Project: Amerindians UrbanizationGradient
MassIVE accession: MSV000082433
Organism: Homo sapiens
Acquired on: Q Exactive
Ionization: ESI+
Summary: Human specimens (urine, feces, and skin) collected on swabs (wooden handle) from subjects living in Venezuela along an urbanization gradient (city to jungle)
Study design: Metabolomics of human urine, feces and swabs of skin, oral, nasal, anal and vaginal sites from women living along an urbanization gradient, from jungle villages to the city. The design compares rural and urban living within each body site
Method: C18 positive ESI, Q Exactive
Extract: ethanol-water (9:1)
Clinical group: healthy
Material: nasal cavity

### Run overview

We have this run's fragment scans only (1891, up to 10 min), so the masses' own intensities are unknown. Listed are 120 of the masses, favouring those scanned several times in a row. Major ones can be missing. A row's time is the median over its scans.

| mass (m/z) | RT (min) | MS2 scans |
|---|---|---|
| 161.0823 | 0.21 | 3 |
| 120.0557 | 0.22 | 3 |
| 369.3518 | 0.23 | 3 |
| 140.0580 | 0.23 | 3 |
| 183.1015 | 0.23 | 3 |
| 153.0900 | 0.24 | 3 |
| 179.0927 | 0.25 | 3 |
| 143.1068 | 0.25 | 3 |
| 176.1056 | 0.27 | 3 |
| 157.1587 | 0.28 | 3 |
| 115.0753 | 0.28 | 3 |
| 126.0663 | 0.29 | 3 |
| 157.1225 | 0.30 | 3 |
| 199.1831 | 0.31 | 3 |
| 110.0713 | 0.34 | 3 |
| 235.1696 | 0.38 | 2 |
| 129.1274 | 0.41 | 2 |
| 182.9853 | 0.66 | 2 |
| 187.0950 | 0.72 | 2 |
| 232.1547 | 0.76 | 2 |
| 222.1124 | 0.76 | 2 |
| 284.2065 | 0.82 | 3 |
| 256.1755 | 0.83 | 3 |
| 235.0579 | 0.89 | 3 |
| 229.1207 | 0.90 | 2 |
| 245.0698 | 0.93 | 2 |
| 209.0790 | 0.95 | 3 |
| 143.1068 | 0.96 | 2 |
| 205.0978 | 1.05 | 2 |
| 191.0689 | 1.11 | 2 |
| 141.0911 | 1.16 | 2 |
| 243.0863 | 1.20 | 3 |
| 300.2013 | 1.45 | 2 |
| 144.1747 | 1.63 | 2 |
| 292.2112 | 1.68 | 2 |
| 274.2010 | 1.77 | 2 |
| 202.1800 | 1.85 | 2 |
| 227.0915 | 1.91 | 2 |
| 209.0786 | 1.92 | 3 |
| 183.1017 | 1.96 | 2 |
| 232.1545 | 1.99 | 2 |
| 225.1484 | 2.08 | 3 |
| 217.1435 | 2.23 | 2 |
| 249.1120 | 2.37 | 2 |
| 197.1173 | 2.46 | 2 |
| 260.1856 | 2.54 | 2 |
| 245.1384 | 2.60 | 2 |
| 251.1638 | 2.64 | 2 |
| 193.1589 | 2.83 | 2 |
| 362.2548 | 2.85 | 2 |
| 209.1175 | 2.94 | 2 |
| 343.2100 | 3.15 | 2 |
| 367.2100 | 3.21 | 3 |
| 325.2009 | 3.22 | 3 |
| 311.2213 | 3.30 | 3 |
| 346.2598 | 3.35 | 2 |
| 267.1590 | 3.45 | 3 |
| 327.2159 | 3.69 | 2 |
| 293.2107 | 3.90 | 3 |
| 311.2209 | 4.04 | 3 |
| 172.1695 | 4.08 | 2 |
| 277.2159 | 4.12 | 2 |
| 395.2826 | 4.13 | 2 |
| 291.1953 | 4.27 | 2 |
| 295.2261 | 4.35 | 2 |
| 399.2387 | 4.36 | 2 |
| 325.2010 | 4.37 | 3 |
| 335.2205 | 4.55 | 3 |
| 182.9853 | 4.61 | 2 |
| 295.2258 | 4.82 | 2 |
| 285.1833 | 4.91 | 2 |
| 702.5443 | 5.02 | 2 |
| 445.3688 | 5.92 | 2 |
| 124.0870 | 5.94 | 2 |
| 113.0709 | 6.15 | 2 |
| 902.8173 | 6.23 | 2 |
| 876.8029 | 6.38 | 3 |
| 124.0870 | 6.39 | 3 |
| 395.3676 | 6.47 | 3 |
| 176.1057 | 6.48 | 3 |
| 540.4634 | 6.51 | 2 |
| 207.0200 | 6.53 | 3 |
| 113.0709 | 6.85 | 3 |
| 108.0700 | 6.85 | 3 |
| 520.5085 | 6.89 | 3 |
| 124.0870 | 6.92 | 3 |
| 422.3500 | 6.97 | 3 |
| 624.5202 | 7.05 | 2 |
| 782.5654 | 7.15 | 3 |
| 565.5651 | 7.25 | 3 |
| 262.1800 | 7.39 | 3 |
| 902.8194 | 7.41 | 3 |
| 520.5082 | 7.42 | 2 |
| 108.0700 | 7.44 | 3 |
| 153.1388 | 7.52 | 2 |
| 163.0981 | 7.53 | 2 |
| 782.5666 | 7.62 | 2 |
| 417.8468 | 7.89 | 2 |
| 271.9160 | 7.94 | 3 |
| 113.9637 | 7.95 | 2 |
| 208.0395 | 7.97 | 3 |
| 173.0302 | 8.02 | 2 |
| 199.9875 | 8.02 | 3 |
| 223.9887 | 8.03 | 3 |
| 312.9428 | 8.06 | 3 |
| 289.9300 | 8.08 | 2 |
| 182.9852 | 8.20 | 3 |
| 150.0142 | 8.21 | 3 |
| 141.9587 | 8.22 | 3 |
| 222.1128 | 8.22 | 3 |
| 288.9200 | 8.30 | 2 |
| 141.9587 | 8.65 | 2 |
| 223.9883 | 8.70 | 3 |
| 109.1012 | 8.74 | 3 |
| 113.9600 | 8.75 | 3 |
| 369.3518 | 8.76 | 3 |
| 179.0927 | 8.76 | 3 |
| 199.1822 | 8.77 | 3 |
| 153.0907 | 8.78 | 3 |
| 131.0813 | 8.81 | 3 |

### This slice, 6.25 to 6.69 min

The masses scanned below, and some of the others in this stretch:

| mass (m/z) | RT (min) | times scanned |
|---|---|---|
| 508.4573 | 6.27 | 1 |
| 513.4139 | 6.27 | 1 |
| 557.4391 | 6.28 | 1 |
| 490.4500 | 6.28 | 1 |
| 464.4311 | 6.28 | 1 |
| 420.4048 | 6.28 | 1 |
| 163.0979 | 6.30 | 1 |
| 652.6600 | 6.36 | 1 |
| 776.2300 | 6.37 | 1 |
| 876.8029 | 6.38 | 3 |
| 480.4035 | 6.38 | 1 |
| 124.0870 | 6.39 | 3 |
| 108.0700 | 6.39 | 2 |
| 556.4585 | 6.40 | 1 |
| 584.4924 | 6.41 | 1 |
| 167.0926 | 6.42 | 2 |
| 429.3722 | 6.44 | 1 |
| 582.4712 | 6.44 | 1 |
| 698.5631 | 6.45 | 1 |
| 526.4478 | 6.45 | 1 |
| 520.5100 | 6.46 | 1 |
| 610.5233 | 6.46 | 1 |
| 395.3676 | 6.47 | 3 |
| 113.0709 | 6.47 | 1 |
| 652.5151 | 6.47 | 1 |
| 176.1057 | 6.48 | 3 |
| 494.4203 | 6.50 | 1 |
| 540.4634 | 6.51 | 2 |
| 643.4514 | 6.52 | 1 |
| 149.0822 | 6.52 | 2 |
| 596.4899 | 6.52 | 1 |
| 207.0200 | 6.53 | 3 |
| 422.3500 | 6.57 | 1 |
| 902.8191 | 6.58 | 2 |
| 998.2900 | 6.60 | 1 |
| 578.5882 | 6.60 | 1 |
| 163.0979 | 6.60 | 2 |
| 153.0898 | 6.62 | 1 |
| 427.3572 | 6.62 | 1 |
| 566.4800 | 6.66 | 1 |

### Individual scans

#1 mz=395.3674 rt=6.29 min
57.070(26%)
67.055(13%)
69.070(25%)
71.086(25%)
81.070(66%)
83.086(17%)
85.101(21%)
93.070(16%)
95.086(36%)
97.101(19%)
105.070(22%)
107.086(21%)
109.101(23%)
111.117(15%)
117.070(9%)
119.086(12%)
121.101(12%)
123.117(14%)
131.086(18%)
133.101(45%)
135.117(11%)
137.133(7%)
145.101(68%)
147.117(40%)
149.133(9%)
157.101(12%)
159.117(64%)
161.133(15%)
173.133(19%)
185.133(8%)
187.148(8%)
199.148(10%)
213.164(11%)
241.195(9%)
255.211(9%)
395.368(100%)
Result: Likely formula C29H50O2 ([M+H-2H2O]+, ion C29H47+).
Peak formulas, by exact mass: m/z 57.070 C4H9+ | m/z 67.055 C5H7+ | m/z 69.070 C5H9+ | m/z 71.086 C5H11+ | m/z 81.070 C6H9+ | m/z 83.086 C6H11+ | m/z 85.101 C6H13+ | m/z 93.070 C7H9+ | m/z 95.086 C7H11+ | m/z 97.101 C7H13+ | m/z 105.070 C8H9+ | m/z 107.086 C8H11+ | m/z 109.101 C8H13+ | m/z 111.117 C8H15+ | m/z 117.070 C9H9+ | m/z 119.086 C9H11+ | m/z 123.117 C9H15+ | m/z 131.086 C10H11+ | m/z 133.101 C10H13+ | m/z 135.117 C10H15+ | m/z 137.133 C10H17+ | m/z 145.101 C11H13+ | m/z 147.117 C11H15+ | m/z 149.133 C11H17+ | m/z 157.101 C12H13+ | m/z 159.117 C12H15+ | m/z 161.133 C12H17+ | m/z 173.133 C13H17+ | m/z 185.133 C14H17+ | m/z 187.148 C14H19+ | m/z 199.148 C15H19+ | m/z 213.164 C16H21+ | m/z 241.195 C18H25+ | m/z 255.211 C19H27+ | m/z 395.368 precursor

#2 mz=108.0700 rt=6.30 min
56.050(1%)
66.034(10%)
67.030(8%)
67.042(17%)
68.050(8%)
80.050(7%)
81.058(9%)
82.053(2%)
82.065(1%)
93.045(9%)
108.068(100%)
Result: Small ions: 93.045 C5H5N2+, 80.050 C5H6N+, 68.050 C4H6N+, 67.030 C3H3N2+, 66.034 C4H4N+. No formula scored well. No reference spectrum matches.

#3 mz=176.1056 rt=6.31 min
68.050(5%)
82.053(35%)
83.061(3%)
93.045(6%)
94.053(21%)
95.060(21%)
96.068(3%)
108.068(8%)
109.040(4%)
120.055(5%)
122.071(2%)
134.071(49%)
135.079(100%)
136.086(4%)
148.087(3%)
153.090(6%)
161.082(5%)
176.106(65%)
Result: Small ions: 134.071 C7H8N3+, 120.055 C6H6N3+, 68.050 C4H6N+. No formula scored well. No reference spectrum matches.

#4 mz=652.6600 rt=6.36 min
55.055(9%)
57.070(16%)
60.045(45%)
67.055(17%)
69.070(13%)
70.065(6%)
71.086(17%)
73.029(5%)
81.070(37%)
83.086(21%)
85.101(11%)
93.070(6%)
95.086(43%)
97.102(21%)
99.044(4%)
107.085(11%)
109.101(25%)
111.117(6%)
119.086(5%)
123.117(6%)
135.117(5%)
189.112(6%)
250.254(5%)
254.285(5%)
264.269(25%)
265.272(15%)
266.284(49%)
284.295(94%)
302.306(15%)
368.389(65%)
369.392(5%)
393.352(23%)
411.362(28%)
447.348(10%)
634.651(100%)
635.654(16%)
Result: A weak lead: Cer 42:0;O2, C42H85NO3, [M+H]+.
Peak formulas, by exact mass: m/z 55.055 C4H7+ | m/z 57.070 C4H9+ | m/z 60.045 C2H6NO+ | m/z 67.055 C5H7+ | m/z 69.070 C5H9+ | m/z 70.065 C4H8N+ | m/z 71.086 C5H11+ | m/z 73.029 C3H5O2+ | m/z 81.070 C6H9+ | m/z 83.086 C6H11+ | m/z 85.101 C6H13+ | m/z 93.070 C7H9+ | m/z 95.086 C7H11+ | m/z 97.102 C7H13+ | m/z 99.044 C5H7O2+ | m/z 107.085 C8H11+ | m/z 109.101 C8H13+ | m/z 111.117 C8H15+ | m/z 119.086 C9H11+ | m/z 123.117 C9H15+ | m/z 135.117 C10H15+ | m/z 250.254 C17H32N+ | m/z 254.285 C17H36N+ | m/z 264.269 C18H34N+ | m/z 266.284 C18H36N+ | m/z 284.295 C18H38NO+ | m/z 302.306 C18H40NO2+ | m/z 368.389 C24H50NO+ | m/z 634.651 C42H84NO2+

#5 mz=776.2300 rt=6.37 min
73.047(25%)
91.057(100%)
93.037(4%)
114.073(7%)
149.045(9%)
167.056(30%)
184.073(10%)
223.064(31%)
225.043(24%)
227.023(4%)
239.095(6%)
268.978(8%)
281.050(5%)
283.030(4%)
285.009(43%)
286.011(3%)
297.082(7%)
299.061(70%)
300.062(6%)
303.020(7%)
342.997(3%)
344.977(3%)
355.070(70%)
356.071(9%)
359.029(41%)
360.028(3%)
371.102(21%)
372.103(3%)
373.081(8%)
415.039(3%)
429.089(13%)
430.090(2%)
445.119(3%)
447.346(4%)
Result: Likely siloxane background ion.

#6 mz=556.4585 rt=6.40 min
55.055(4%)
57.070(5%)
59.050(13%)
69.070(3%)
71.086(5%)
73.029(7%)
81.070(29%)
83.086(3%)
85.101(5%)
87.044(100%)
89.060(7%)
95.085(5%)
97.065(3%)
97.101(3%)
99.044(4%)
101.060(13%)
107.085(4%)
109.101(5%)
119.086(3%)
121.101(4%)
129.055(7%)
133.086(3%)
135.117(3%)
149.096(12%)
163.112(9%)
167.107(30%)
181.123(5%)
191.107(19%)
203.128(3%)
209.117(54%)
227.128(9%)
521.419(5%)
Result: Likely formula C32H58O6 ([M+NH4]+, ion C32H62NO6+).
Peak formulas, by exact mass: m/z 57.070 C4H9+ | m/z 59.050 C3H7O+ | m/z 71.086 C5H11+ | m/z 73.029 C3H5O2+ | m/z 81.070 C6H9+ | m/z 85.101 C6H13+ | m/z 87.044 C4H7O2+ | m/z 95.085 C7H11+ | m/z 99.044 C5H7O2+ | m/z 101.060 C5H9O2+ | m/z 109.101 C8H13+ | m/z 129.055 C6H9O3+ | m/z 149.096 C10H13O+ | m/z 163.112 C11H15O+ | m/z 167.107 C10H15O2+ | m/z 181.123 C11H17O2+ | m/z 191.107 C12H15O2+ | m/z 209.117 C12H17O3+ | m/z 227.128 C12H19O4+ | m/z 521.419 C32H57O5+

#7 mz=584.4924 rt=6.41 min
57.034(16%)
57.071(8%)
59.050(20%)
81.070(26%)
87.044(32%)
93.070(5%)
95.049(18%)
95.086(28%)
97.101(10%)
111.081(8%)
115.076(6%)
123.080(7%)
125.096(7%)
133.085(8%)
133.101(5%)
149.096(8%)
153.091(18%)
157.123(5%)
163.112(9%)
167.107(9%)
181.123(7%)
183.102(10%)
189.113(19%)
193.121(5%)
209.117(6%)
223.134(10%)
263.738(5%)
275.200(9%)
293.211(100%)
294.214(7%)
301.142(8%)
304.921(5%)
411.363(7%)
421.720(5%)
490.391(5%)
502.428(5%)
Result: Small ions: 163.112 C11H15O+, 157.123 C9H17O2+, 133.101 C10H13+, 115.076 C6H11O2+, 111.081 C7H11O+, 97.101 C7H13+, 95.086 C7H11+, 95.049 C6H7O+, 93.070 C7H9+, 87.044 C4H7O2+, 81.070 C6H9+, 59.050 C3H7O+, 57.071 C4H9+, 57.034 C3H5O+. No formula scored well. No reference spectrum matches.

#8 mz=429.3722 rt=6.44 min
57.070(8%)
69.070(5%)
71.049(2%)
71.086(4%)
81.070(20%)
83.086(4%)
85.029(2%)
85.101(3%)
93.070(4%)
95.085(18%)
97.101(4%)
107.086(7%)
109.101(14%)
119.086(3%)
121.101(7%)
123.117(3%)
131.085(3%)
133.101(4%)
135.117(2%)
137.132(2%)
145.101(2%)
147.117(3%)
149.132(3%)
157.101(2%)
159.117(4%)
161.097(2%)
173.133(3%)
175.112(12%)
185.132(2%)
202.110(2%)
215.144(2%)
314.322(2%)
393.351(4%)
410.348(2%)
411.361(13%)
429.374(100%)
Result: [M+H]+ of C29H48O2; a weak lead is CCC(CCC(C)C1CCC2C3C(=O)C=C4CC(O)CCC4(C)C3CCC12C)C(C)C or something close to it.
Chance of each structure for C29H48O2 [M+H]+: CCC(CCC(C)C1CCC2C3C(=O)C=C4CC(O)CCC4(C)C3CCC12C)C(C)C, p=0.39 | Stigmastane-3,6-dione, CCC(CCC(C)C1CCC2C3CC(=O)C4CC(=O)CCC4(C)C3CCC12C)C(C)C, p=0.08 | CCC(CCC(C)C1CCC2C3C(C=O)=C4CC(O)CCC4(C)C3CCC12C)C(C)C, p=0.04 | CCC(CCC(C)C1CCC2C3C(=O)C(=O)C4CCCCC4(C)C3CCC12C)C(C)C, p=0.03 | none of these, p=0.46
Peak formulas, by exact mass: m/z 57.070 C4H9+ | m/z 69.070 C5H9+ | m/z 71.049 C4H7O+ | m/z 71.086 C5H11+ | m/z 81.070 C6H9+ | m/z 83.086 C6H11+ | m/z 85.029 C4H5O2+ | m/z 85.101 C6H13+ | m/z 93.070 C7H9+ | m/z 95.085 C7H11+ | m/z 97.101 C7H13+ | m/z 107.086 C8H11+ | m/z 109.101 C8H13+ | m/z 119.086 C9H11+ | m/z 123.117 C9H15+ | m/z 131.085 C10H11+ | m/z 133.101 C10H13+ | m/z 135.117 C10H15+ | m/z 137.132 C10H17+ | m/z 145.101 C11H13+ | m/z 147.117 C11H15+ | m/z 149.132 C11H17+ | m/z 157.101 C12H13+ | m/z 159.117 C12H15+ | m/z 161.097 C11H13O+ | m/z 173.133 C13H17+ | m/z 175.112 C12H15O+ | m/z 393.351 C29H45+ | m/z 411.361 C29H47O+ | m/z 429.374 precursor

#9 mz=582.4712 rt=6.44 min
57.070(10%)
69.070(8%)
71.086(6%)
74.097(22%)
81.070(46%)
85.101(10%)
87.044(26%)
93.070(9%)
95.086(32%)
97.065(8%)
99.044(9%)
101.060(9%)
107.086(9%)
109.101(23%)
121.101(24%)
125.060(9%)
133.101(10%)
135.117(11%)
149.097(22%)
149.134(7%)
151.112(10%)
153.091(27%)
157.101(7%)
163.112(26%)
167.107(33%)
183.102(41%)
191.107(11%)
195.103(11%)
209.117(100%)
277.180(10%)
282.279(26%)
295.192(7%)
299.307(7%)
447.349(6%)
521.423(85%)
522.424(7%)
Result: Candidate ion formulas, none certain: C34H64NO6+, score 0.56. Under C34H64NO6+: peaks explained: 521.423 C32H57O5+, 295.192 C17H27O4+, 282.279 C18H36NO+, 277.180 C17H25O3+, 209.117 C12H17O3+, 195.103 C11H15O3+, 191.107 C12H15O2+, 183.102 C10H15O3+, 167.107 C10H15O2+, 163.112 C11H15O+, 157.101 C12H13+, 153.091 C9H13O2+, 151.112 C10H15O+, 149.134 C11H17+, 149.097 C10H13O+, 135.117 C10H15+, 133.101 C10H13+, 125.060 C7H9O2+, 109.101 C8H13+, 107.086 C8H11+, 101.060 C5H9O2+, 99.044 C5H7O2+, 97.065 C6H9O+, 95.086 C7H11+, 93.070 C7H9+, 87.044 C4H7O2+, 85.101 C6H13+, 81.070 C6H9+, 71.086 C5H11+, 69.070 C5H9+, 57.070 C4H9+. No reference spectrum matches.

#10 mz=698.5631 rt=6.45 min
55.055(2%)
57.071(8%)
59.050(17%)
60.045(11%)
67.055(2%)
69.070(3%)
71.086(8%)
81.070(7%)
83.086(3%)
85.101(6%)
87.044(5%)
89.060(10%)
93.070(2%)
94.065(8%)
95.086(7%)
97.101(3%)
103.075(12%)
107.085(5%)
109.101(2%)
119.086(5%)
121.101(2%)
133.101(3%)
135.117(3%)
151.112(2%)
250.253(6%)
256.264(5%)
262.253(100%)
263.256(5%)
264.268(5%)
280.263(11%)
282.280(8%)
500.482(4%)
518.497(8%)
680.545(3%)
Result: Small ions: 95.086 C7H11+, 94.065 C6H8N+, 89.060 C4H9O2+, 87.044 C4H7O2+, 85.101 C6H13+, 81.070 C6H9+, 71.086 C5H11+, 60.045 C2H6NO+, 59.050 C3H7O+, 57.071 C4H9+. Candidate ion formulas, none certain: C44H77NO3P+, score 0.10. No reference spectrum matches.

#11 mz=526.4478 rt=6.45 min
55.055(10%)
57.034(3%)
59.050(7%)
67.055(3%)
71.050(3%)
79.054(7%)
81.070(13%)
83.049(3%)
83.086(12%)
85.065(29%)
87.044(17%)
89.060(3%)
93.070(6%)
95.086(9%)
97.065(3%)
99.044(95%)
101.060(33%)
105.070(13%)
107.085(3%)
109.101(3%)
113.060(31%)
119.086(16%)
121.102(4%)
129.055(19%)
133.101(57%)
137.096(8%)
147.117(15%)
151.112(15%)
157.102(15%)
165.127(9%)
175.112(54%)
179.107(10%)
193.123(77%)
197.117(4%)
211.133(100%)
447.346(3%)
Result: Candidate ion formulas, none certain: C31H60NO5+, score 0.88. Under C31H60NO5+: peaks explained: 211.133 C12H19O3+, 193.123 C12H17O2+, 179.107 C11H15O2+, 175.112 C12H15O+, 165.127 C11H17O+, 157.102 C12H13+, 151.112 C10H15O+, 147.117 C11H15+, 137.096 C9H13O+, 133.101 C10H13+, 129.055 C6H9O3+, 119.086 C9H11+, 113.060 C6H9O2+, 105.070 C8H9+, 101.060 C5H9O2+, 99.044 C5H7O2+, 95.086 C7H11+, 93.070 C7H9+, 87.044 C4H7O2+, 85.065 C5H9O+, 83.086 C6H11+, 81.070 C6H9+, 79.054 C6H7+, 59.050 C3H7O+, 55.055 C4H7+. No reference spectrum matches.

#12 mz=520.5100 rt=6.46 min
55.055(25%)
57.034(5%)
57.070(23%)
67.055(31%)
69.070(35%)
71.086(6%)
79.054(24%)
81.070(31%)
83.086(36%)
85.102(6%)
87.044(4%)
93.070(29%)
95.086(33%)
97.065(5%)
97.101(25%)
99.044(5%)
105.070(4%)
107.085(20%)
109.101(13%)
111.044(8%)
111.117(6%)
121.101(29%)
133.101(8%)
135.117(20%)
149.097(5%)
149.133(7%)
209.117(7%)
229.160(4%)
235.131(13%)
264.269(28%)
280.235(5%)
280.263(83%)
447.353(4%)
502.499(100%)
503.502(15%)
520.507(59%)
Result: Likely formula C34H67NO3 ([M+H-H2O]+, ion C34H66NO2+).
Peak formulas, by exact mass: m/z 55.055 C4H7+ | m/z 57.034 C3H5O+ | m/z 57.070 C4H9+ | m/z 67.055 C5H7+ | m/z 69.070 C5H9+ | m/z 71.086 C5H11+ | m/z 79.054 C6H7+ | m/z 81.070 C6H9+ | m/z 83.086 C6H11+ | m/z 85.102 C6H13+ | m/z 87.044 C4H7O2+ | m/z 93.070 C7H9+ | m/z 95.086 C7H11+ | m/z 97.065 C6H9O+ | m/z 97.101 C7H13+ | m/z 99.044 C5H7O2+ | m/z 105.070 C8H9+ | m/z 107.085 C8H11+ | m/z 109.101 C8H13+ | m/z 111.044 C6H7O2+ | m/z 111.117 C8H15+ | m/z 133.101 C10H13+ | m/z 135.117 C10H15+ | m/z 149.097 C10H13O+ | m/z 149.133 C11H17+ | m/z 264.269 C18H34N+ | m/z 280.263 C18H34NO+ | m/z 502.499 C34H64NO+ | m/z 520.507 precursor

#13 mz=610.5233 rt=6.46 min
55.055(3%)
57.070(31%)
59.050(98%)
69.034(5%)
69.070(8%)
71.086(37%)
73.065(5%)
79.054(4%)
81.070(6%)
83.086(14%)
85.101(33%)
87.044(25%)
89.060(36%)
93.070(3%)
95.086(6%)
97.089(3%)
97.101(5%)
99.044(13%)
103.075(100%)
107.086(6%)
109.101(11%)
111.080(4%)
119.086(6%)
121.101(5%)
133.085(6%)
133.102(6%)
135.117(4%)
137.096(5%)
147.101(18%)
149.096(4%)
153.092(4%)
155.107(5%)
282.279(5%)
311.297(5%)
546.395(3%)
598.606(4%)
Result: Likely formula C33H68O8 ([M+NH4]+, ion C33H72NO8+). Likely class: Organooxygen compounds. A better scan would help confirm this.
Chance of each structure for C33H68O8 [M+NH4]+: CCCCCCCCCCCCCCCOCC(C)OCC(C)OCC(C)OCC(C)OCCOCCOCCO, p=0.16 | CCCCCCCCCCCCCCOCC(C)OCC(C)OCC(C)OCC(C)OCC(C)OCCOCCO, p=0.09 | none of these, p=0.75
Peak formulas, by exact mass: m/z 57.070 C4H9+ | m/z 59.050 C3H7O+ | m/z 69.034 C4H5O+ | m/z 69.070 C5H9+ | m/z 71.086 C5H11+ | m/z 73.065 C4H9O+ | m/z 79.054 C6H7+ | m/z 81.070 C6H9+ | m/z 83.086 C6H11+ | m/z 85.101 C6H13+ | m/z 87.044 C4H7O2+ | m/z 95.086 C7H11+ | m/z 97.101 C7H13+ | m/z 99.044 C5H7O2+ | m/z 103.075 C5H11O2+ | m/z 107.086 C8H11+ | m/z 109.101 C8H13+ | m/z 119.086 C9H11+ | m/z 133.102 C10H13+ | m/z 137.096 C9H13O+ | m/z 147.101 C7H15O3+ | m/z 155.107 C9H15O2+ | m/z 282.279 C18H36NO+

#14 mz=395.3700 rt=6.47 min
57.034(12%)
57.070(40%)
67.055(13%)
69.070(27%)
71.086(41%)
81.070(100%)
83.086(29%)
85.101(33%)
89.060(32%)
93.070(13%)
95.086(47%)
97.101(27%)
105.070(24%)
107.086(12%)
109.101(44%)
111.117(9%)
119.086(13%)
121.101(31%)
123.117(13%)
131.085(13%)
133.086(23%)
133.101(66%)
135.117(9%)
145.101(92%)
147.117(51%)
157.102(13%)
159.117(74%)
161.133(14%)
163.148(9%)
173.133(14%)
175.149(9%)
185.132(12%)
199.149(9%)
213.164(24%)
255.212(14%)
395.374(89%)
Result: Small ions: 173.133 C13H17+, 163.148 C12H19+, 161.133 C12H17+, 159.117 C12H15+, 157.102 C12H13+, 147.117 C11H15+, 145.101 C11H13+, 135.117 C10H15+, 133.101 C10H13+, 131.085 C10H11+, 123.117 C9H15+, 119.086 C9H11+, 111.117 C8H15+, 109.101 C8H13+, 107.086 C8H11+, 105.070 C8H9+, 97.101 C7H13+, 95.086 C7H11+, 93.070 C7H9+, 89.060 C4H9O2+, 85.101 C6H13+, 83.086 C6H11+, 81.070 C6H9+, 71.086 C5H11+, 69.070 C5H9+, 67.055 C5H7+, 57.070 C4H9+, 57.034 C3H5O+. No formula scored well. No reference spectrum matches.

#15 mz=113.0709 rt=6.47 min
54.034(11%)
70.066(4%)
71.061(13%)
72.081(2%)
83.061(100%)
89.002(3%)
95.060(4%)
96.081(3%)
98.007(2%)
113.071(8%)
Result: Likely formula C5H8N2O ([M+H]+, ion C5H9N2O+).
Peak formulas, by exact mass: m/z 54.034 C3H4N+ | m/z 71.061 C3H7N2+ | m/z 83.061 C4H7N2+ | m/z 113.071 precursor

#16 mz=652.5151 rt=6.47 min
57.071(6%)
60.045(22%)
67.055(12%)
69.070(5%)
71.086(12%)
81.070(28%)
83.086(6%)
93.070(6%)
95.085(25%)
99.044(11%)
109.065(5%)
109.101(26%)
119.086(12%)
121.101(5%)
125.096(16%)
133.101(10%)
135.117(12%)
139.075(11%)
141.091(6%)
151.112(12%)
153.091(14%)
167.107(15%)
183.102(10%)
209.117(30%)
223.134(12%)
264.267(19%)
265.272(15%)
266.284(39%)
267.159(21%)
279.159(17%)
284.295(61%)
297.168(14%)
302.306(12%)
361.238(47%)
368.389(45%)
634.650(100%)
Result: Best ion formula, uncertain: C38H70NO7+. A better scan would help confirm this.
Peak formulas, by exact mass: m/z 57.071 C4H9+ | m/z 67.055 C5H7+ | m/z 69.070 C5H9+ | m/z 71.086 C5H11+ | m/z 81.070 C6H9+ | m/z 83.086 C6H11+ | m/z 93.070 C7H9+ | m/z 95.085 C7H11+ | m/z 99.044 C5H7O2+ | m/z 109.065 C7H9O+ | m/z 109.101 C8H13+ | m/z 119.086 C9H11+ | m/z 125.096 C8H13O+ | m/z 133.101 C10H13+ | m/z 135.117 C10H15+ | m/z 139.075 C8H11O2+ | m/z 141.091 C8H13O2+ | m/z 151.112 C10H15O+ | m/z 153.091 C9H13O2+ | m/z 167.107 C10H15O2+ | m/z 183.102 C10H15O3+ | m/z 209.117 C12H17O3+ | m/z 223.134 C13H19O3+ | m/z 266.284 C18H36N+ | m/z 267.159 C15H23O4+ | m/z 279.159 C16H23O4+ | m/z 284.295 C18H38NO+ | m/z 302.306 C18H40NO2+ | m/z 368.389 C24H50NO+

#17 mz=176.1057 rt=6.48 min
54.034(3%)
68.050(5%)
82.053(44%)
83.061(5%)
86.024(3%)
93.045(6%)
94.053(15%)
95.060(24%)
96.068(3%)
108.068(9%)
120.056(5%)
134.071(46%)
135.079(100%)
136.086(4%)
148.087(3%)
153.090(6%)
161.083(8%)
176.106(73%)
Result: Small ions: 134.071 C7H8N3+, 120.056 C6H6N3+. No formula scored well. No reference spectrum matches.

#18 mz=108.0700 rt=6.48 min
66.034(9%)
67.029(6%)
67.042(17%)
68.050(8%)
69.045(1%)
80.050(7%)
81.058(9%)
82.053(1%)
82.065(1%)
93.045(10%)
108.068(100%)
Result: Small ions: 93.045 C5H5N2+, 80.050 C5H6N+, 68.050 C4H6N+, 67.029 C3H3N2+, 66.034 C4H4N+. No formula scored well. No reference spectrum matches.

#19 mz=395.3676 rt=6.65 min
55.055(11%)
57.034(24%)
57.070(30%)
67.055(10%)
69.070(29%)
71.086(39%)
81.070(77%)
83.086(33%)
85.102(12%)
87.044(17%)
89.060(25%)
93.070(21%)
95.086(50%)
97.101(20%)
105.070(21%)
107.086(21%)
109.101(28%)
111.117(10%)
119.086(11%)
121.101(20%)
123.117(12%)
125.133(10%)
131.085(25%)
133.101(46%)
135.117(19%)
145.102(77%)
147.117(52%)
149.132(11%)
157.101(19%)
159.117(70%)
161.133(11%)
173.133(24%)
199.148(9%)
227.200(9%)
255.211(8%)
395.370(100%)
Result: Likely formula C29H50O2 ([M+H-2H2O]+, ion C29H47+).
Peak formulas, by exact mass: m/z 55.055 C4H7+ | m/z 57.070 C4H9+ | m/z 67.055 C5H7+ | m/z 69.070 C5H9+ | m/z 71.086 C5H11+ | m/z 81.070 C6H9+ | m/z 83.086 C6H11+ | m/z 85.102 C6H13+ | m/z 93.070 C7H9+ | m/z 95.086 C7H11+ | m/z 97.101 C7H13+ | m/z 105.070 C8H9+ | m/z 107.086 C8H11+ | m/z 109.101 C8H13+ | m/z 111.117 C8H15+ | m/z 119.086 C9H11+ | m/z 123.117 C9H15+ | m/z 125.133 C9H17+ | m/z 131.085 C10H11+ | m/z 133.101 C10H13+ | m/z 135.117 C10H15+ | m/z 145.102 C11H13+ | m/z 147.117 C11H15+ | m/z 149.132 C11H17+ | m/z 157.101 C12H13+ | m/z 159.117 C12H15+ | m/z 161.133 C12H17+ | m/z 173.133 C13H17+ | m/z 199.148 C15H19+ | m/z 255.211 C19H27+ | m/z 395.370 precursor

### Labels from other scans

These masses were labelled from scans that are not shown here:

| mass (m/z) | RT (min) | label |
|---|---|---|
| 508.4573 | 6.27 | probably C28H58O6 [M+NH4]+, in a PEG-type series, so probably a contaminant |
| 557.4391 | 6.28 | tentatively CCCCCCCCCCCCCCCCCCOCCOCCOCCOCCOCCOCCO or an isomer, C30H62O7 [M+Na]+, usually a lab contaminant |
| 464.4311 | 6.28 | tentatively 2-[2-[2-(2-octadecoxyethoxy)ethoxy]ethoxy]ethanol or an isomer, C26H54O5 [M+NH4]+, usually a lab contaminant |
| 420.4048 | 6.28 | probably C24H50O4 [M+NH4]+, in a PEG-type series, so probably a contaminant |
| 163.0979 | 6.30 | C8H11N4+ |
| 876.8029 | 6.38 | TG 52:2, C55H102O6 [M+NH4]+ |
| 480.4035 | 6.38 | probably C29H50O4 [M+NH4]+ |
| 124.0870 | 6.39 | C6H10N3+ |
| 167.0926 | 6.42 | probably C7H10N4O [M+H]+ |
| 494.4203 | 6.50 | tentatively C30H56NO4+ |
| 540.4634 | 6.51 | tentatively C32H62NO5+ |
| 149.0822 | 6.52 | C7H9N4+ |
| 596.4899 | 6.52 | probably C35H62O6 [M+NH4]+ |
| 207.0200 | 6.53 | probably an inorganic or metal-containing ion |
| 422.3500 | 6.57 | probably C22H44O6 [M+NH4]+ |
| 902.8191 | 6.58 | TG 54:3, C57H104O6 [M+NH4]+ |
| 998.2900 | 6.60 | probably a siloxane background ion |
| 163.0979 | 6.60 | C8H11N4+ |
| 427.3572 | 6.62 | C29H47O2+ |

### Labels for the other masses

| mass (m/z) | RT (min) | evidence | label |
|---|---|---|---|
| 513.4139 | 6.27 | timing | probably [M+Na]+ of the molecule that gives 508.4573 (C28H58O6), in a PEG-type series, so probably a contaminant |
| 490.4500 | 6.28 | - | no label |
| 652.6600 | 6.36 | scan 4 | tentatively Cer 42:0;O2, C42H85NO3 [M+H]+ |
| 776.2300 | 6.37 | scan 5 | probably a siloxane background ion |
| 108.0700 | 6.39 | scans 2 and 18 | no label |
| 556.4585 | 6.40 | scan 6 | probably C32H58O6 [M+NH4]+ |
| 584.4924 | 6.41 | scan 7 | no label |
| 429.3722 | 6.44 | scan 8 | tentatively CCC(CCC(C)C1CCC2C3C(=O)C=C4CC(O)CCC4(C)C3CCC12C)C(C)C or an isomer, C29H48O2 [M+H]+ |
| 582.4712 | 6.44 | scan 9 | no label |
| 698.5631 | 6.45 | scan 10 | no label |
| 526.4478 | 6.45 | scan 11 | no label |
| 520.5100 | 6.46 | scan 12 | probably C34H67NO3 [M+H-H2O]+ |
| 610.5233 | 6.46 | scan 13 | probably C33H68O8 [M+NH4]+ |
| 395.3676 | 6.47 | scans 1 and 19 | probably C29H50O2 [M+H-2H2O]+ |
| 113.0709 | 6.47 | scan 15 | probably C5H8N2O [M+H]+ |
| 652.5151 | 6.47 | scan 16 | tentatively C38H70NO7+ |
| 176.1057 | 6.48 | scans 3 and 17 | no label |
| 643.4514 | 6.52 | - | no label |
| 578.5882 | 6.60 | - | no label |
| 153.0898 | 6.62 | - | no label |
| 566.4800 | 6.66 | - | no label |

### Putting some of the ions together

- At 6.27 min, 2 masses probably come from one molecule, C28H58O6, in a PEG-type series, so probably a contaminant: 508.4573 [M+NH4]+ and 513.4139 [M+Na]+.